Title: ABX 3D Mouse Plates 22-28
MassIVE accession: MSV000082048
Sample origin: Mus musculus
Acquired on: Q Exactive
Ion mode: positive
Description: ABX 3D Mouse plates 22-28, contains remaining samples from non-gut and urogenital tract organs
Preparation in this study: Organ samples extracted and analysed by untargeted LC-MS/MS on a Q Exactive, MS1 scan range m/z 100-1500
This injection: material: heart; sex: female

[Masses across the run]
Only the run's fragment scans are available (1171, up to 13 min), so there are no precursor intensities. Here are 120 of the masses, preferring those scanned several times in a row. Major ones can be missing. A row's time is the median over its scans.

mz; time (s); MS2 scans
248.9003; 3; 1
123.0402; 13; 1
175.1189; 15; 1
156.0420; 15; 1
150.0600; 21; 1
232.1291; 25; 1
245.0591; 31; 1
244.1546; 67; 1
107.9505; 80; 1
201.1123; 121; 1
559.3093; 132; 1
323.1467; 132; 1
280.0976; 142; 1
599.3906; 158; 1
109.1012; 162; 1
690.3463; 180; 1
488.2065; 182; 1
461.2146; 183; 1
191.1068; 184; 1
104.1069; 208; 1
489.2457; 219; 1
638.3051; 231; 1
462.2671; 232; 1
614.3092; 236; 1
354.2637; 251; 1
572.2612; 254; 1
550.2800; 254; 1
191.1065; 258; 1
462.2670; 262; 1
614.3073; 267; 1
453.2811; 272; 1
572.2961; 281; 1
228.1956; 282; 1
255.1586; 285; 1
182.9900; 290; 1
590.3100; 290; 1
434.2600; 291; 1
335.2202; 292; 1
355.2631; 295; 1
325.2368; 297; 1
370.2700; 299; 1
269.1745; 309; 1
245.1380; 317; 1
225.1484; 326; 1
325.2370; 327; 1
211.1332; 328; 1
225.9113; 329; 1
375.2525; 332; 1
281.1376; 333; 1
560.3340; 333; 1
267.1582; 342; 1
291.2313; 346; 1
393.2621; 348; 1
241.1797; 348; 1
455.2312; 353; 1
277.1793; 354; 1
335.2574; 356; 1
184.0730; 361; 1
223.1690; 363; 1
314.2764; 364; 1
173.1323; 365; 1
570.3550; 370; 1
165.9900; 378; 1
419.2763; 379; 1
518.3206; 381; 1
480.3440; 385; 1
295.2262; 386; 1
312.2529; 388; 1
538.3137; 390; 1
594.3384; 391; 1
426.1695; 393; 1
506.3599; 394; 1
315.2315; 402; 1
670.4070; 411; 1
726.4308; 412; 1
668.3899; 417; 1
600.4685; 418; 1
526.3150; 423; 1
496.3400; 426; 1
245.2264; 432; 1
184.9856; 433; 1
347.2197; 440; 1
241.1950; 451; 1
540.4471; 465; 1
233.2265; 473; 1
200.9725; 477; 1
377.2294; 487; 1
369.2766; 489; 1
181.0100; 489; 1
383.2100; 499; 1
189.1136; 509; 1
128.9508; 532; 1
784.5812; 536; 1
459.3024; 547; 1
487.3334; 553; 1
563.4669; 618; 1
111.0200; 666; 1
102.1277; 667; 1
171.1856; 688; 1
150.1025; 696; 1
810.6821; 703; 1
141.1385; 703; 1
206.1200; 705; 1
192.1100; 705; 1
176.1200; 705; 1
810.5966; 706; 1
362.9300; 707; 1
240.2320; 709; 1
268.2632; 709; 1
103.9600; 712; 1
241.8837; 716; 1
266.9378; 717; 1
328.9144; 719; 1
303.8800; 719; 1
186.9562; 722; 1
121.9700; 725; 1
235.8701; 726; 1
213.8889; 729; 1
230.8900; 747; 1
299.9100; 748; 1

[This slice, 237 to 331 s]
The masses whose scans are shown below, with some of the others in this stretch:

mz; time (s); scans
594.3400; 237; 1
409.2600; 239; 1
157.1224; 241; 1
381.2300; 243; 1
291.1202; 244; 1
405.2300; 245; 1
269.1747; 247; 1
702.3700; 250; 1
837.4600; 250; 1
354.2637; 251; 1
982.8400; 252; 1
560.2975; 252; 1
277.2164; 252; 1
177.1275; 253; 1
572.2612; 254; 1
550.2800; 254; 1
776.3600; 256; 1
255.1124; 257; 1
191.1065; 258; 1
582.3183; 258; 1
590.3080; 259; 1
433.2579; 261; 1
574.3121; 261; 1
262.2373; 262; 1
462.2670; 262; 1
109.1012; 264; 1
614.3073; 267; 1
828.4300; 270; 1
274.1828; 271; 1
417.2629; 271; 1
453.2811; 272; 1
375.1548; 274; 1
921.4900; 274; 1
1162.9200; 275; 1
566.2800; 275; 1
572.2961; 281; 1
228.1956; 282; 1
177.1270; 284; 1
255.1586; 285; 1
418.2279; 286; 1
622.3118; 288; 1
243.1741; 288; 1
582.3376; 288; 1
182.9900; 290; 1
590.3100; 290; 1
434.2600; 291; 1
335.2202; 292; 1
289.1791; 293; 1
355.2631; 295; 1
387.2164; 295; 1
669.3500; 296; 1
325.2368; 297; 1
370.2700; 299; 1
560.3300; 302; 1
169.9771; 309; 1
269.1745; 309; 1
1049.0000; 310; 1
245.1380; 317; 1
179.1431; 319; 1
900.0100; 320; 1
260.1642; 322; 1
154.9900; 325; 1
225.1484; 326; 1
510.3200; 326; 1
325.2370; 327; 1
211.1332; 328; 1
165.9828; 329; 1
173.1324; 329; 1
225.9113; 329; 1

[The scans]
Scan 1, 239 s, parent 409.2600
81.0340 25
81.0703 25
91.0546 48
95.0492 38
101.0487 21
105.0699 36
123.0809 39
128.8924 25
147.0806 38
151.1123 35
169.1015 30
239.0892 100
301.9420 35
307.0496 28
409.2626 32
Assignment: Ion formula probably C23H37O6+. A better scan would help confirm this.
Peak assignments:
81.0340 C5H5O+
81.0703 C6H9+
91.0546 C7H7+
95.0492 C6H7O+
105.0699 C8H9+
123.0809 C8H11O+
147.0806 C10H11O+
151.1123 C10H15O+
169.1015 C13H13+
409.2626 C23H37O6+ (precursor)

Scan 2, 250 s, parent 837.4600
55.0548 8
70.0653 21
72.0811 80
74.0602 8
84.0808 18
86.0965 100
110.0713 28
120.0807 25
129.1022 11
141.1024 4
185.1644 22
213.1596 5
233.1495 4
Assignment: Low-mass fragments fit 129.1022 C6H13N2O+, 120.0807 C8H10N+, 110.0713 C5H8N3+, 86.0965 C5H12N+, 84.0808 C5H10N+, 74.0602 C3H8NO+, 72.0811 C4H10N+, 70.0653 C4H8N+, 55.0548 C4H7+. Possible markers: 120.0807 (phenylalanine immonium), 110.0713 (histidine immonium), 86.0965 (leucine or isoleucine immonium). No formula scored well. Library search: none.

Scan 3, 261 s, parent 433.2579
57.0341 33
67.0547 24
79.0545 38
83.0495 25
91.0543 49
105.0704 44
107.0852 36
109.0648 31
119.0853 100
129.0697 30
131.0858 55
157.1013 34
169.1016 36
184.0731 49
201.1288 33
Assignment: Formula only (level 4): C25H36O6, [M+H]+.
Peak assignments:
57.0341 C3H5O+
67.0547 C5H7+
79.0545 C6H7+
83.0495 C5H7O+
91.0543 C7H7+
105.0704 C8H9+
107.0852 C8H11+
109.0648 C7H9O+
119.0853 C9H11+
129.0697 C10H9+
131.0858 C10H11+
157.1013 C12H13+
169.1016 C13H13+

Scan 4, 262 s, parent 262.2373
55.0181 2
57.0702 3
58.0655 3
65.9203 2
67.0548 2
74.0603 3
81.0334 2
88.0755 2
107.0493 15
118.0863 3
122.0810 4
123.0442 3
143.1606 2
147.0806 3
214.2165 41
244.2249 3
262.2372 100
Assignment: The ion is C14H32NO3+.
Peak assignments:
55.0181 C3H3O+
57.0702 C4H9+
58.0655 C3H8N+
67.0548 C5H7+
74.0603 C3H8NO+
81.0334 C5H5O+
88.0755 C4H10NO+
118.0863 C5H12NO2+
122.0810 C4H12NO3+
214.2165 C13H28NO+ (CH4O2 lost)
262.2372 C14H32NO3+ (precursor)

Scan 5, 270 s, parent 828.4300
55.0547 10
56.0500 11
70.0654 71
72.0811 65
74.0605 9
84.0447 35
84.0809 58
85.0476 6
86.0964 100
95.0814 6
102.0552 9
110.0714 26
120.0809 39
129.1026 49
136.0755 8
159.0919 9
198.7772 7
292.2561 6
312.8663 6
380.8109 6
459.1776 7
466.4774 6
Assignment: Low-mass fragments fit 159.0919 C10H11N2+, 129.1026 C6H13N2O+, 120.0809 C8H10N+, 110.0714 C5H8N3+, 102.0552 C4H8NO2+, 86.0964 C5H12N+, 84.0809 C5H10N+, 84.0447 C4H6NO+, 74.0605 C3H8NO+, 72.0811 C4H10N+, 70.0654 C4H8N+, 56.0500 C3H6N+, 55.0547 C4H7+. Possible markers: 120.0809 (phenylalanine immonium), 110.0714 (histidine immonium), 86.0964 (leucine or isoleucine immonium). No formula scored well. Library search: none.

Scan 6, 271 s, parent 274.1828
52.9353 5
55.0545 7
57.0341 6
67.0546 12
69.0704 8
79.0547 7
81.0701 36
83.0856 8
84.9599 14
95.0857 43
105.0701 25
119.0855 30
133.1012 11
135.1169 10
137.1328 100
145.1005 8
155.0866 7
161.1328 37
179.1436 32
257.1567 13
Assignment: The ion is C14H28NO2S+.
Peak assignments:
55.0545 C4H7+
57.0341 C3H5O+
67.0546 C5H7+
69.0704 C5H9+
79.0547 C6H7+
81.0701 C6H9+
83.0856 C6H11+
95.0857 C7H11+
105.0701 C8H9+
119.0855 C9H11+
133.1012 C10H13+
135.1169 C10H15+
137.1328 C10H17+
145.1005 C11H13+
161.1328 C12H17+
179.1436 C12H19O+
257.1567 C14H25O2S+ (NH3 lost)

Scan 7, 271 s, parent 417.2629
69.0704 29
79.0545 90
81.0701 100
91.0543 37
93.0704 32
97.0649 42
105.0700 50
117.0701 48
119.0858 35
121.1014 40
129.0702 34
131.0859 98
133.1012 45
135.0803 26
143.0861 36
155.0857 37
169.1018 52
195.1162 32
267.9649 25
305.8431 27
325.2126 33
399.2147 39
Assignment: The ion is C25H37O5+.
Peak assignments:
69.0704 C5H9+
79.0545 C6H7+
81.0701 C6H9+
91.0543 C7H7+
93.0704 C7H9+
97.0649 C6H9O+
105.0700 C8H9+
117.0701 C9H9+
119.0858 C9H11+
121.1014 C9H13+
129.0702 C10H9+
131.0859 C10H11+
133.1012 C10H13+
135.0803 C9H11O+
143.0861 C11H11+
155.0857 C12H11+
169.1018 C13H13+
195.1162 C15H15+

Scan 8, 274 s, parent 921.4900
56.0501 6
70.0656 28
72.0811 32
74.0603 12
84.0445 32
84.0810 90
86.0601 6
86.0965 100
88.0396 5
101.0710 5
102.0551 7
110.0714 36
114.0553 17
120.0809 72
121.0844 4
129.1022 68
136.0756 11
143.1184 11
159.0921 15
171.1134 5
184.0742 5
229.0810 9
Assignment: Low-mass fragments fit 159.0921 C10H11N2+, 143.1184 C7H15N2O+, 129.1022 C6H13N2O+, 120.0809 C8H10N+, 114.0553 C5H8NO2+, 110.0714 C5H8N3+, 102.0551 C4H8NO2+, 101.0710 C4H9N2O+, 88.0396 C3H6NO2+, 86.0965 C5H12N+, 86.0601 C4H8NO+, 84.0810 C5H10N+, 84.0445 C4H6NO+, 74.0603 C3H8NO+, 72.0811 C4H10N+, 70.0656 C4H8N+, 56.0501 C3H6N+. Possible markers: 159.0921 (tryptophan immonium), 120.0809 (phenylalanine immonium), 110.0714 (histidine immonium). No formula scored well. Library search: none.

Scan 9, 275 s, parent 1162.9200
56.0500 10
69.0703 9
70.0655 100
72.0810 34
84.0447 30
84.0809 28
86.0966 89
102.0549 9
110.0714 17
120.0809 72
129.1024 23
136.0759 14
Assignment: Low-mass fragments fit 136.0759 C8H10NO+, 129.1024 C6H13N2O+, 120.0809 C8H10N+, 110.0714 C5H8N3+, 102.0549 C4H8NO2+, 86.0966 C5H12N+, 84.0809 C5H10N+, 84.0447 C4H6NO+, 72.0810 C4H10N+, 70.0655 C4H8N+, 69.0703 C5H9+, 56.0500 C3H6N+. Possible markers: 120.0809 (phenylalanine immonium), 110.0714 (histidine immonium), 86.0966 (leucine or isoleucine immonium). No formula scored well. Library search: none.

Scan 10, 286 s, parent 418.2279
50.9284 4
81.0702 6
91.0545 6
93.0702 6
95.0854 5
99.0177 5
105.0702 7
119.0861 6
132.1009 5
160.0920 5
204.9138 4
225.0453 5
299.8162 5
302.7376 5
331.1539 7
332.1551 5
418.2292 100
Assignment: Ion formula probably C22H34NaO6+. The selected precursor is its M+1 isotope peak.

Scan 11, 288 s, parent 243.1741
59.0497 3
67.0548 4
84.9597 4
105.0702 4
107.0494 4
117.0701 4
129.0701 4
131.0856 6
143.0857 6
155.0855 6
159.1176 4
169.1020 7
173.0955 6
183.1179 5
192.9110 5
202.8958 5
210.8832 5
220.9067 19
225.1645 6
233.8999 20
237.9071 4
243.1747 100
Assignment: Ion formula probably C17H23O+.
Structure candidates, most likely first:
10% C=C1CC(c2ccccc2)OC2CC(C)CCC12 as [M+H]+
6% heptadeca-7,9,15-trien-11,13-diyn-3-ol, CC=CC#CC#CC=CC=CCCCC(O)CC as [M+H]+
4% dihydrooenanthotoxin, CCCC(O)CCC=CC=CC#CC#CCCCO as [M+H-H2O]+
80% something else
Peak assignments:
59.0497 C3H7O+
67.0548 C5H7+
105.0702 C8H9+
107.0494 C7H7O+
117.0701 C9H9+
129.0701 C10H9+
131.0856 C10H11+
143.0857 C11H11+
155.0855 C12H11+ (C5H12O lost)
159.1176 C12H15+ (C5H8O lost)
169.1020 C13H13+ (C4H10O lost)
173.0955 C12H13O+ (C5H10 lost)
183.1179 C14H15+ (C3H8O lost)
225.1645 C17H21+ (H2O lost)
243.1747 C17H23O+ (precursor)

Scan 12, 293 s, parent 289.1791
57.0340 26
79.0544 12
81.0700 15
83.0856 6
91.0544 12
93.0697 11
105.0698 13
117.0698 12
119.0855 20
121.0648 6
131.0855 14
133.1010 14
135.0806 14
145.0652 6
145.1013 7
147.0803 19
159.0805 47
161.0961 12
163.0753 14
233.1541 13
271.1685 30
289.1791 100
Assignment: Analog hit: FA 18:4;O | [M+H-H2O]+ | delta +13.9793 | +O -H2. (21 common, 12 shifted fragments) Ion formula C18H25O3+. Treat the relationship as a lead only.
Peak assignments:
57.0340 C3H5O+
79.0544 C6H7+
81.0700 C6H9+
83.0856 C6H11+
91.0544 C7H7+
93.0697 C7H9+
105.0698 C8H9+
117.0698 C9H9+
119.0855 C9H11+
121.0648 C8H9O+
131.0855 C10H11+
133.1010 C10H13+
135.0806 C9H11O+
145.0652 C10H9O+
145.1013 C11H13+
147.0803 C10H11O+
159.0805 C11H11O+
161.0961 C11H13O+
163.0753 C10H11O2+
233.1541 C15H21O2+ (C3H4O lost)
271.1685 C18H23O2+ (H2O lost)
289.1791 C18H25O3+ (precursor)

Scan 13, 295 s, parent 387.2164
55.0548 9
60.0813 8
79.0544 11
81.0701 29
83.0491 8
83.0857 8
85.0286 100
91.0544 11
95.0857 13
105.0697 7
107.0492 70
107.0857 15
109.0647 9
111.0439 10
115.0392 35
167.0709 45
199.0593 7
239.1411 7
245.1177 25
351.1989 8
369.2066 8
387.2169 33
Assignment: The ion is C23H31O5+.
Peak assignments:
55.0548 C4H7+
79.0544 C6H7+
81.0701 C6H9+
83.0491 C5H7O+
83.0857 C6H11+
85.0286 C4H5O2+
91.0544 C7H7+
95.0857 C7H11+
105.0697 C8H9+
107.0492 C7H7O+
107.0857 C8H11+
109.0647 C7H9O+
111.0439 C6H7O2+
115.0392 C5H7O3+
167.0709 C9H11O3+
199.0593 C9H11O5+
245.1177 C15H17O3+
369.2066 C23H29O4+ (H2O lost)
387.2169 C23H31O5+ (precursor)

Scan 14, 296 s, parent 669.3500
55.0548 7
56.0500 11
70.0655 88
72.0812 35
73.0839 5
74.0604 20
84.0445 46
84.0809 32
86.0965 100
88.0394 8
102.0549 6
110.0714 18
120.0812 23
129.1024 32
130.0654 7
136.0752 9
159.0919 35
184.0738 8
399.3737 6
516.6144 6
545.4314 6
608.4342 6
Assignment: Low-mass fragments fit 159.0919 C10H11N2+, 130.0654 C9H8N+, 129.1024 C6H13N2O+, 120.0812 C8H10N+, 110.0714 C5H8N3+, 102.0549 C4H8NO2+, 88.0394 C3H6NO2+, 86.0965 C5H12N+, 84.0809 C5H10N+, 84.0445 C4H6NO+, 74.0604 C3H8NO+, 72.0812 C4H10N+, 70.0655 C4H8N+, 56.0500 C3H6N+, 55.0548 C4H7+. Possible markers: 159.0919 (tryptophan immonium), 120.0812 (phenylalanine immonium), 110.0714 (histidine immonium). No formula scored well. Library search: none.

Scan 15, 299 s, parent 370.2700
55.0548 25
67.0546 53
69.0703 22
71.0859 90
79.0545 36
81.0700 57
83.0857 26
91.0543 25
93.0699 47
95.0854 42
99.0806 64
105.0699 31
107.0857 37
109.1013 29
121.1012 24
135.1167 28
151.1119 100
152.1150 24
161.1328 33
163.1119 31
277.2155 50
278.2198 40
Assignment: Formula only (level 4): C19H35N3O4, [M+H]+.
Peak assignments:
55.0548 C4H7+
67.0546 C5H7+
69.0703 C5H9+
71.0859 C5H11+
79.0545 C6H7+
81.0700 C6H9+
83.0857 C6H11+
91.0543 C7H7+
93.0699 C7H9+
95.0854 C7H11+
99.0806 C6H11O+
105.0699 C8H9+
107.0857 C8H11+
109.1013 C8H13+
121.1012 C9H13+
135.1167 C10H15+
151.1119 C10H15O+
161.1328 C12H17+
163.1119 C11H15O+
277.2155 C18H29O2+ (CH7N3O2 lost)

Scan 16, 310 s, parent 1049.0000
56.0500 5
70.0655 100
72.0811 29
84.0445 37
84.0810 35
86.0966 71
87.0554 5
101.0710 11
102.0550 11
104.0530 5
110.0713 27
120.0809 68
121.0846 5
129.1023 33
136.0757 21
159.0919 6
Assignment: Low-mass fragments fit 159.0919 C10H11N2+, 136.0757 C8H10NO+, 129.1023 C6H13N2O+, 120.0809 C8H10N+, 110.0713 C5H8N3+, 102.0550 C4H8NO2+, 101.0710 C4H9N2O+, 87.0554 C3H7N2O+, 86.0966 C5H12N+, 84.0810 C5H10N+, 84.0445 C4H6NO+, 72.0811 C4H10N+, 70.0655 C4H8N+, 56.0500 C3H6N+. Possible markers: 136.0757 (tyrosine immonium), 120.0809 (phenylalanine immonium), 110.0713 (histidine immonium). No formula scored well. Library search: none.

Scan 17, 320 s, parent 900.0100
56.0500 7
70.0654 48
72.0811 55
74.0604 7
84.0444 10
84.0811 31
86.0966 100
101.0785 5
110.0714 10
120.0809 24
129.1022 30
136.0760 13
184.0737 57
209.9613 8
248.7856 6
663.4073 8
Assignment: Low-mass fragments fit 136.0760 C8H10NO+, 129.1022 C6H13N2O+, 120.0809 C8H10N+, 110.0714 C5H8N3+, 86.0966 C5H12N+, 84.0811 C5H10N+, 84.0444 C4H6NO+, 74.0604 C3H8NO+, 72.0811 C4H10N+, 70.0654 C4H8N+, 56.0500 C3H6N+. Possible markers: 120.0809 (phenylalanine immonium), 84.0811 (lysine or pipecolate immonium), 70.0654 (proline immonium). No formula scored well. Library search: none.

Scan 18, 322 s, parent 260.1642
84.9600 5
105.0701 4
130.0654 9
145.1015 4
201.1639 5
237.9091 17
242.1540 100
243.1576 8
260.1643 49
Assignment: Ion C16H22NO2+, likely [M+H]+ of C16H21NO2; structure open.
Structure candidates for C16H21NO2 [M+H]+, most likely first:
31% 8-(1H-indol-3-yl)octanoic acid, O=C(O)CCCCCCCc1c[nH]c2ccccc12
15% 8-(1H-indol-2-yl)octanoic acid, O=C(O)CCCCCCCc1cc2ccccc2[nH]1
6% 8-indol-1-yloctanoic acid, O=C(O)CCCCCCCn1ccc2ccccc21
48% something else
Peak assignments:
105.0701 C8H9+
130.0654 C9H8N+
145.1015 C11H13+
201.1639 C15H21+ (CHNO2 lost)
242.1540 C16H20NO+ (H2O lost)
260.1643 C16H22NO2+ (precursor)

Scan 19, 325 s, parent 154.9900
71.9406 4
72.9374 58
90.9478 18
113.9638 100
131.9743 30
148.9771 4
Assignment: Likely inorganic or metal-containing ion.

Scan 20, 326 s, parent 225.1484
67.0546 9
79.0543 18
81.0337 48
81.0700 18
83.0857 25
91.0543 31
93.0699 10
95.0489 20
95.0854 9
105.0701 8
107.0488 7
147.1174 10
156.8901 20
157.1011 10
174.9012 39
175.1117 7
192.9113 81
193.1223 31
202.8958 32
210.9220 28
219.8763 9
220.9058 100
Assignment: The ion is C13H21O3+. A better scan would help confirm this. Some main peaks are unassigned, so the spectrum may be mixed.

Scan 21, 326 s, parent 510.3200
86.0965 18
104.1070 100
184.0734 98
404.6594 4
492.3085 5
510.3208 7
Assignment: Tentatively the lipid LPC 16:1;O (C24H48NO8P, [M+H]+).
Peak assignments:
86.0965 C5H12N+
104.1070 C5H14NO+
184.0734 C5H15NO4P+
492.3085 C24H47NO7P+ (H2O lost)
510.3208 C24H49NO8P+ (precursor)

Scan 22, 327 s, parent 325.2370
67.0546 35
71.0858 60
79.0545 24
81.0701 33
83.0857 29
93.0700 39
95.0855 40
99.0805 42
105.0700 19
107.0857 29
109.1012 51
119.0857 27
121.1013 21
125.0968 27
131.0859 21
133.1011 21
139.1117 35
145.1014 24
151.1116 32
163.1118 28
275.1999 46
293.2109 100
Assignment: Tentatively the lipid FA 18:3;O2 methyl ester (C19H32O4, [M+H]+).
Peak assignments:
67.0546 C5H7+
71.0858 C5H11+
79.0545 C6H7+
81.0701 C6H9+
83.0857 C6H11+
93.0700 C7H9+
95.0855 C7H11+
99.0805 C6H11O+
105.0700 C8H9+
107.0857 C8H11+
109.1012 C8H13+
119.0857 C9H11+
121.1013 C9H13+
125.0968 C8H13O+
131.0859 C10H11+
133.1011 C10H13+
139.1117 C9H15O+
145.1014 C11H13+
151.1116 C10H15O+
163.1118 C11H15O+
275.1999 C18H27O2+
293.2109 C18H29O3+ (CH4O lost)

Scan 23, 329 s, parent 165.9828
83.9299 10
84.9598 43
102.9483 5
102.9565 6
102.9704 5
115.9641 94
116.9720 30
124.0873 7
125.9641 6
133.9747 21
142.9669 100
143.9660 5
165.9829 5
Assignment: Likely inorganic or metal-containing ion.

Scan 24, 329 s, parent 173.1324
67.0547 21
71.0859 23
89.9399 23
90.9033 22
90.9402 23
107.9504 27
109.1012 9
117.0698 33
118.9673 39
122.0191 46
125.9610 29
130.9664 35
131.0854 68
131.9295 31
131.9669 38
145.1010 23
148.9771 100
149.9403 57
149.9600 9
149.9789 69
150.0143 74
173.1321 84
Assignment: The ion is C13H17+. A better scan would help confirm this. Some main peaks are unassigned, so the spectrum may be mixed.

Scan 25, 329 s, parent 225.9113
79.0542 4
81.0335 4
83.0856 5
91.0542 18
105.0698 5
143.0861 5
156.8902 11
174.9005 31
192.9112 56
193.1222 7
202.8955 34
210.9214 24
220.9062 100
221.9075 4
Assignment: Likely inorganic or metal-containing ion.

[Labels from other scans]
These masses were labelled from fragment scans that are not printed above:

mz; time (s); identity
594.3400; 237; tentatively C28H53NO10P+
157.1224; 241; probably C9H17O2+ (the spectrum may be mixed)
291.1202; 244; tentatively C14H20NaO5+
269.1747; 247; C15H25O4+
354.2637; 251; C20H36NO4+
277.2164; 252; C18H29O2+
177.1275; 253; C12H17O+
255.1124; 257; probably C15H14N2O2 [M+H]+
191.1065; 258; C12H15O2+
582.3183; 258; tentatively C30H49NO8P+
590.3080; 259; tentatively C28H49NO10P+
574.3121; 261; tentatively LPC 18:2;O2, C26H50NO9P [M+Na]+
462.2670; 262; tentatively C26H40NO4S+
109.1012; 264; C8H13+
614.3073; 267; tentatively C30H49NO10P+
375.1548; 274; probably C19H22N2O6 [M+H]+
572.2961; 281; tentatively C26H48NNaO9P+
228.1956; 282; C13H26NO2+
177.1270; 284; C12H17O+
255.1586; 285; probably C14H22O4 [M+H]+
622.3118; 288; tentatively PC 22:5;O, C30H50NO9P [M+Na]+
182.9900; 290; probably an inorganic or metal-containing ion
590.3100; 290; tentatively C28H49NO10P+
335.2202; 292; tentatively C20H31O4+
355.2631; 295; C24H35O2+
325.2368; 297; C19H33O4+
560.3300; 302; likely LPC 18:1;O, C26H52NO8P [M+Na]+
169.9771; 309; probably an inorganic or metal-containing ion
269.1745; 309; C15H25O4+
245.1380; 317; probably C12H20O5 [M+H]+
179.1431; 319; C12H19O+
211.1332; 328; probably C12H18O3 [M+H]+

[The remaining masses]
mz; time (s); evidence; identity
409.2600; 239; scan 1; tentatively C23H37O6+
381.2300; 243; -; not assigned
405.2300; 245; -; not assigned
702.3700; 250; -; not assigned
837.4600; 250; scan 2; not assigned
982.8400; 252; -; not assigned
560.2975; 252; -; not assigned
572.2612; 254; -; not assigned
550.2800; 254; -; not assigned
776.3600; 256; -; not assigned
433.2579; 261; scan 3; probably C25H36O6 [M+H]+
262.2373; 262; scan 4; C14H32NO3+
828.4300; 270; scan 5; not assigned
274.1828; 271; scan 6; C14H28NO2S+
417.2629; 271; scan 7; C25H37O5+
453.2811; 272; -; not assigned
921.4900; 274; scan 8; not assigned
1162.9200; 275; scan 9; not assigned
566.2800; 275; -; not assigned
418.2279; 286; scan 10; perhaps an isotope peak of C22H34NaO6+
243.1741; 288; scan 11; tentatively C17H23O+
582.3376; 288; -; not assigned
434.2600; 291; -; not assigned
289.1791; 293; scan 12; C18H25O3+
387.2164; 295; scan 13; C23H31O5+
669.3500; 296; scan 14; not assigned
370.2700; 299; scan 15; probably C19H35N3O4 [M+H]+
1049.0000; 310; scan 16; not assigned
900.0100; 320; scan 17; not assigned
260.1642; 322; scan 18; probably C16H21NO2 [M+H]+
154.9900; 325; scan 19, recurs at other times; probably an inorganic or metal-containing ion (perhaps background, or a peak's tail)
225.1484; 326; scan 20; probably C13H21O3+ (the spectrum may be mixed)
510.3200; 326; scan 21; tentatively LPC 16:1;O, C24H48NO8P [M+H]+
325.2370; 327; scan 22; tentatively FA 18:3;O2 methyl ester, C19H32O4 [M+H]+
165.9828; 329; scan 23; probably an inorganic or metal-containing ion
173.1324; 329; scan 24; probably C13H17+ (the spectrum may be mixed)
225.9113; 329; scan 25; probably an inorganic or metal-containing ion